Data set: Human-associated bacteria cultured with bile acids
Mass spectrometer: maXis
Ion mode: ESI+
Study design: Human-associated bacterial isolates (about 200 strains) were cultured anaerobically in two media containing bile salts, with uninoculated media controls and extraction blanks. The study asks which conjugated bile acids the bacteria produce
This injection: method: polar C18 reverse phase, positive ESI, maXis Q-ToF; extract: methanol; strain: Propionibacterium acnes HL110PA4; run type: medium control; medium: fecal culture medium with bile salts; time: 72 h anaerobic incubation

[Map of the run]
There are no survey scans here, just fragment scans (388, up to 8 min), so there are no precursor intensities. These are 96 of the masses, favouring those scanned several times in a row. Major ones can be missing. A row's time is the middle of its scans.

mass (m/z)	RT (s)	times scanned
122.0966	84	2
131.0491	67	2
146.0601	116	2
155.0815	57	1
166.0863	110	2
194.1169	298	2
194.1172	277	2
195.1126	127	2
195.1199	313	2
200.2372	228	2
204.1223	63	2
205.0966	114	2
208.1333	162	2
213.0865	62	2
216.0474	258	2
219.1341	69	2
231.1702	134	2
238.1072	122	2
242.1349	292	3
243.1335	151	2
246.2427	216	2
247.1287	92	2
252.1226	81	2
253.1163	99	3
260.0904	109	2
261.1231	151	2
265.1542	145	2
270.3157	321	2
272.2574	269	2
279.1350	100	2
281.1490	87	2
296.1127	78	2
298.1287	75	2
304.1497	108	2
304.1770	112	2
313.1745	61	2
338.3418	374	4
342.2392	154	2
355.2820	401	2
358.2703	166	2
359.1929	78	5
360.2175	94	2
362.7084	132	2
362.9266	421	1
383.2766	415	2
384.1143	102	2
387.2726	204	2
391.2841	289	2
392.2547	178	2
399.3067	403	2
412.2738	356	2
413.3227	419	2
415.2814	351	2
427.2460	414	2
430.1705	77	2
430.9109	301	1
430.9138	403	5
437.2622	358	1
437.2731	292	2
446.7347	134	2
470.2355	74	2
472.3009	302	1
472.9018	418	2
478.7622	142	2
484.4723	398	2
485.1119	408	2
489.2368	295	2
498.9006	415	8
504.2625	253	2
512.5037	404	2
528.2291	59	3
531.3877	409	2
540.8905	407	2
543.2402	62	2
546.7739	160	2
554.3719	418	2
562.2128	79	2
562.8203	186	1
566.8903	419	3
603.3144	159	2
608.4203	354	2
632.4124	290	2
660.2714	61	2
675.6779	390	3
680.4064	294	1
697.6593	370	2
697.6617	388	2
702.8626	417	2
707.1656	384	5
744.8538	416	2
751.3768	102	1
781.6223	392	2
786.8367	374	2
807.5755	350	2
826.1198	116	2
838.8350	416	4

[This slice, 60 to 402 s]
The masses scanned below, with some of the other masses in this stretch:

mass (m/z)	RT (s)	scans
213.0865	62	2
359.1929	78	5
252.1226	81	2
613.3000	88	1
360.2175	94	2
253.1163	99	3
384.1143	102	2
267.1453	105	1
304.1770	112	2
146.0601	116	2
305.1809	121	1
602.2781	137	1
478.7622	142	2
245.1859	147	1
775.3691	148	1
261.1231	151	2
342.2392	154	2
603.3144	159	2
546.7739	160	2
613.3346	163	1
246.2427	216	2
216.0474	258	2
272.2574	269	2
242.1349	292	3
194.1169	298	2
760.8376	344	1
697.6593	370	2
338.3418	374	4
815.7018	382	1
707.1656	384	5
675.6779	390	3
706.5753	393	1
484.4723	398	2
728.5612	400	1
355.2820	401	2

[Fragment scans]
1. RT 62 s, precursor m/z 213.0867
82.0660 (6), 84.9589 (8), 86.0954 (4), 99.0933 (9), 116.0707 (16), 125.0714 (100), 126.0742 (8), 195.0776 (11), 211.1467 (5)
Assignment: C9H13N2O4+; most likely C9H12N2O4 as [M+H]+. No structure assigned. Confidence 0.92. Likely class: Carboxylic acids and derivatives.
Ranked candidates for C9H12N2O4 [M+H]+: O=C(O)CC1NC(=O)C2CCCN2C1=O (0.52); none of these (0.48)
Peak formulas, by exact mass: 82.0660 C5H8N+; 116.0707 C5H10NO2+ loss of C4H3NO2; 125.0714 C6H9N2O+ loss of C3H4O3

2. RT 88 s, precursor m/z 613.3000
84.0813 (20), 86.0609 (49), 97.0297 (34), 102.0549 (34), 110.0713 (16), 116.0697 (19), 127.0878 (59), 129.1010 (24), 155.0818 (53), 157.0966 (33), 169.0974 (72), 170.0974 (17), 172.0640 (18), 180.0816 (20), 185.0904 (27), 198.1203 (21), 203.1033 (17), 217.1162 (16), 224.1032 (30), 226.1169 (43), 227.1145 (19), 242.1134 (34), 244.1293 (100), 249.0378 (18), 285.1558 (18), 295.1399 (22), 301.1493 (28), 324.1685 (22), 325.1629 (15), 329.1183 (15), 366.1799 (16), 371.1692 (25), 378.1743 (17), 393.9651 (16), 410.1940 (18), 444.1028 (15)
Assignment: Low-mass fragments fit 116.0697 C5H10NO2+, 102.0549 C4H8NO2+, 86.0609 C4H8NO+, 84.0813 C5H10N+. Formula: undetermined. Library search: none.

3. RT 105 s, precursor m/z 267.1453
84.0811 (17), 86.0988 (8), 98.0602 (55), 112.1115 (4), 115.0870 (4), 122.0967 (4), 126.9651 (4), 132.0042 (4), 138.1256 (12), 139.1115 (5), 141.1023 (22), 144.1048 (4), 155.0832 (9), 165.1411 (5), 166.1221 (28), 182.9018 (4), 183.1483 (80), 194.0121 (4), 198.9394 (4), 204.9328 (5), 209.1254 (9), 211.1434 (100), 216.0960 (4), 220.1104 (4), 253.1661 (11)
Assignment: Formula candidates: C12H19N4O3+, score 0.52. Top candidate: [M+H]+ of C12H18N4O3. Under C12H19N4O3+: fragments: 211.1434 C11H19N2O2+, 183.1483 C10H19N2O+, 166.1221 C10H16NO+, 141.1023 C7H13N2O+, 139.1115 C9H15O+, 122.0967 C8H12N+, 115.0870 C5H11N2O+, 112.1115 C7H14N+, 98.0602 C5H8NO+, 84.0811 C5H10N+. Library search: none.

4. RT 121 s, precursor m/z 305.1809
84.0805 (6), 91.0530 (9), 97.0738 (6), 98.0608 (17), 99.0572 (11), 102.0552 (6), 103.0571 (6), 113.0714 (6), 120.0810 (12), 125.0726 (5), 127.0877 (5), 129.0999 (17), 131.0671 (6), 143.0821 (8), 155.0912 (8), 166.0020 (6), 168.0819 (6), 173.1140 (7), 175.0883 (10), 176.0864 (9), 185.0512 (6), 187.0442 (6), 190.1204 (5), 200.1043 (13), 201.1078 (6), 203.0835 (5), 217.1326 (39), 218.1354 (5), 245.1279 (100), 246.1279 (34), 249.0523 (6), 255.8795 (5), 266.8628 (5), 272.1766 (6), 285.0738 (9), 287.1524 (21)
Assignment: Low-mass fragments fit 120.0810 C8H10N+, 113.0714 C5H9N2O+, 102.0552 C4H8NO2+, 98.0608 C5H8NO+, 84.0805 C5H10N+. Formula: undetermined. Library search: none.

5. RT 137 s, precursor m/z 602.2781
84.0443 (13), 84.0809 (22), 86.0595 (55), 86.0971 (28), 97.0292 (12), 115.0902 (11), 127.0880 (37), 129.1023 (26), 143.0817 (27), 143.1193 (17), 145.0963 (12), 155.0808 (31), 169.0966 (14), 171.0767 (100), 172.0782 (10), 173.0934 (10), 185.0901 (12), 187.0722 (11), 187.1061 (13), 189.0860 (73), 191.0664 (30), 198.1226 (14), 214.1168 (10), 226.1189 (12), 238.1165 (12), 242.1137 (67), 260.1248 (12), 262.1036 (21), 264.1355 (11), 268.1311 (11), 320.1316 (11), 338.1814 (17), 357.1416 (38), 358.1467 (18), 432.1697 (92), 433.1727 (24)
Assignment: C24H40N7O11+; most likely C24H39N7O11 as [M+H]+. No structure assigned. Confidence 0.94.
Peak formulas, by exact mass: 84.0443 C4H6NO+; 84.0809 C5H10N+; 86.0595 C4H8NO+; 86.0971 C5H12N+; 97.0292 C5H5O2+; 129.1023 C6H13N2O+; 143.0817 C6H11N2O2+; 145.0963 C6H13N2O2+; 155.0808 C7H11N2O2+; 169.0966 C8H13N2O2+; 171.0767 C7H11N2O3+; 185.0901 C6H11N5O2+•; 226.1189 C10H16N3O3+; 268.1311 C13H14N7+; 357.1416 C14H21N4O7+; 432.1697 C11H26N7O11+

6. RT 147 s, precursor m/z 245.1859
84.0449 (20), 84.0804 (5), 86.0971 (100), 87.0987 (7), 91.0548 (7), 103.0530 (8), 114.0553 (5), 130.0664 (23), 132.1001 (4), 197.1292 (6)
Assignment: C12H25N2O3+; most likely C12H24N2O3 as [M+H]+. No structure assigned. Confidence 0.91. Likely class: Carboxylic acids and derivatives.
Peak formulas, by exact mass: 84.0449 C4H6NO+; 84.0804 C5H10N+; 86.0971 C5H12N+; 91.0548 C7H7+; 114.0553 C5H8NO2+; 197.1292 C10H17N2O2+

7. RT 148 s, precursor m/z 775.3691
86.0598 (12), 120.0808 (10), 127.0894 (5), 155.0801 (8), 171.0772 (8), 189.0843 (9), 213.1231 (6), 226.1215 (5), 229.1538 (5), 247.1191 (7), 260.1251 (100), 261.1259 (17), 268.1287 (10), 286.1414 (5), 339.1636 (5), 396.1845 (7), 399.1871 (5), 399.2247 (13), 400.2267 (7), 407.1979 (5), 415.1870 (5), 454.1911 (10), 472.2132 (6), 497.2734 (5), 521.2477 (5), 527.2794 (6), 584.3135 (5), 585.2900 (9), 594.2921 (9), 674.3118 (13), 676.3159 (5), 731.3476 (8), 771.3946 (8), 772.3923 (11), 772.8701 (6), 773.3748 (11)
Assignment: Low-mass fragments fit 120.0808 C8H10N+, 86.0598 C4H8NO+. Formula: undetermined. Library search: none.

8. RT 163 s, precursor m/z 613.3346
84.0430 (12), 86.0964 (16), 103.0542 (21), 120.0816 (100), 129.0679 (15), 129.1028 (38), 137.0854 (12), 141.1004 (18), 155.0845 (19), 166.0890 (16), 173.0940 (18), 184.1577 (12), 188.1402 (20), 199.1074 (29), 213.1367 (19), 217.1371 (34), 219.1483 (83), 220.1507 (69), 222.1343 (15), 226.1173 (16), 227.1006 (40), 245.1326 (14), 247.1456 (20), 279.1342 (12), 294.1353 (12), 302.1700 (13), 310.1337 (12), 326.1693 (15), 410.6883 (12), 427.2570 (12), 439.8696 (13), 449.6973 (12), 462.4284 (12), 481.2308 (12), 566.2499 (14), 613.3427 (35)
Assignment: Low-mass fragments fit 129.1028 C6H13N2O+, 120.0816 C8H10N+, 103.0542 C8H7+, 86.0964 C5H12N+. Formula: undetermined. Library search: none.

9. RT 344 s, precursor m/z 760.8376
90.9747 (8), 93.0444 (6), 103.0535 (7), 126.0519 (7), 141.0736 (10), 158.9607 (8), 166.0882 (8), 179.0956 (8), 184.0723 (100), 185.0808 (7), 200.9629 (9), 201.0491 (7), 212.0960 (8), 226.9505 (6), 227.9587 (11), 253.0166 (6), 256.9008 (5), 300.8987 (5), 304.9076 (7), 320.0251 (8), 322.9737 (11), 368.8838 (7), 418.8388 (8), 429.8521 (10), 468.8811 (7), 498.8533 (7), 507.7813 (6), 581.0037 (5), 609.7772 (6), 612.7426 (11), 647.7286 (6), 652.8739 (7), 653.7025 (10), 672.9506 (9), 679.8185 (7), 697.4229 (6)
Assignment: Low-mass fragments fit 103.0535 C8H7+, 93.0444 C5H5N2+. Formula: undetermined. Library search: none.

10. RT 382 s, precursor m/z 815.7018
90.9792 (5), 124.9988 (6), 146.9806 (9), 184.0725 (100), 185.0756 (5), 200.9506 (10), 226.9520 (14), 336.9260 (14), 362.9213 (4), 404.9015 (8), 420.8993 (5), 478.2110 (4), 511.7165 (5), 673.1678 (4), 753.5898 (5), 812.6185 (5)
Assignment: C47H96N2O6P+; most likely C47H95N2O6P as [M+H]+. No structure assigned. Confidence 0.93. Likely class: Sphingolipids.
Peak formulas, by exact mass: 184.0725 C5H15NO4P+

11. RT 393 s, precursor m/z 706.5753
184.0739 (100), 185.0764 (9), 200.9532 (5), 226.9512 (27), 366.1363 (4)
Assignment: ether phosphatidylcholine; PC O-31:0; C39H80NO7P; [M+H]+.
Peak formulas, by exact mass: 184.0739 C5H15NO4P+

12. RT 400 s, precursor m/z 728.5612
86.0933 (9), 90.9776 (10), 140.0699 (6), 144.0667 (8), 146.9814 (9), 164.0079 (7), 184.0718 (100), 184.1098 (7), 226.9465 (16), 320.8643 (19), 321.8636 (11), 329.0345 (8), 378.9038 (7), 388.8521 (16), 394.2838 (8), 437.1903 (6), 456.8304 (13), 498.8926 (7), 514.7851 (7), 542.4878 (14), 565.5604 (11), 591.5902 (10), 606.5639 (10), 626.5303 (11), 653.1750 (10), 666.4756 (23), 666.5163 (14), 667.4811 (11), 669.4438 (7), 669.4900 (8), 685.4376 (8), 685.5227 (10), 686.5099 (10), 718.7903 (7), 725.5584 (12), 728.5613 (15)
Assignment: Best ion formula, uncertain: C41H79NO7P+.

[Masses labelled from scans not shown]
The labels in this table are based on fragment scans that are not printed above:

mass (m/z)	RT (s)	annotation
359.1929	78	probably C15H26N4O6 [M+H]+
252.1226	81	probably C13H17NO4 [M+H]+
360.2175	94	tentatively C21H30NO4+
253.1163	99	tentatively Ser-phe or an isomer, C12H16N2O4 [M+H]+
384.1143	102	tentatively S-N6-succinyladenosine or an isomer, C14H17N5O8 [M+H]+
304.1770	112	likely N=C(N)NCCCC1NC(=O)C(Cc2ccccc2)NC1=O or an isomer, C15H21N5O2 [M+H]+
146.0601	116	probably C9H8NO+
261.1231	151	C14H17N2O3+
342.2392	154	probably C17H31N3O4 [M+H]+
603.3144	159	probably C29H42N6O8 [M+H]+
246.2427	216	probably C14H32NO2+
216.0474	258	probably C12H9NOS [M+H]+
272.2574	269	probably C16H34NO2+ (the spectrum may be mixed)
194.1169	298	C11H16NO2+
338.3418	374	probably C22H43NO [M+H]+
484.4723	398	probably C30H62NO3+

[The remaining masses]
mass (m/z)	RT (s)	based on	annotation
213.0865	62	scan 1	probably C9H12N2O4 [M+H]+
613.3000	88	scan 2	unlabelled
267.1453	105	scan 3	unlabelled
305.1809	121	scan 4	unlabelled
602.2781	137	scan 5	probably C24H39N7O11 [M+H]+
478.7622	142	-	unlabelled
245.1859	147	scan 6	probably C12H24N2O3 [M+H]+
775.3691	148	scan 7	unlabelled
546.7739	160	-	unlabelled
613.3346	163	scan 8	unlabelled
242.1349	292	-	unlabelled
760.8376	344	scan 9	unlabelled
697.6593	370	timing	probably [2M+Na]+ of the molecule that gives 338.3418 (C22H43NO)
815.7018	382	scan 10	probably C47H95N2O6P [M+H]+
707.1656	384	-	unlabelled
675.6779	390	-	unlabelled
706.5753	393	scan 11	PC O-31:0, C39H80NO7P [M+H]+
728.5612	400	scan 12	tentatively C41H79NO7P+
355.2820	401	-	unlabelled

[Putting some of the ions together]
- At 374 s, 2 masses probably come from one molecule, C22H43NO: 338.3418 [M+H]+ and 697.6593 [2M+Na]+.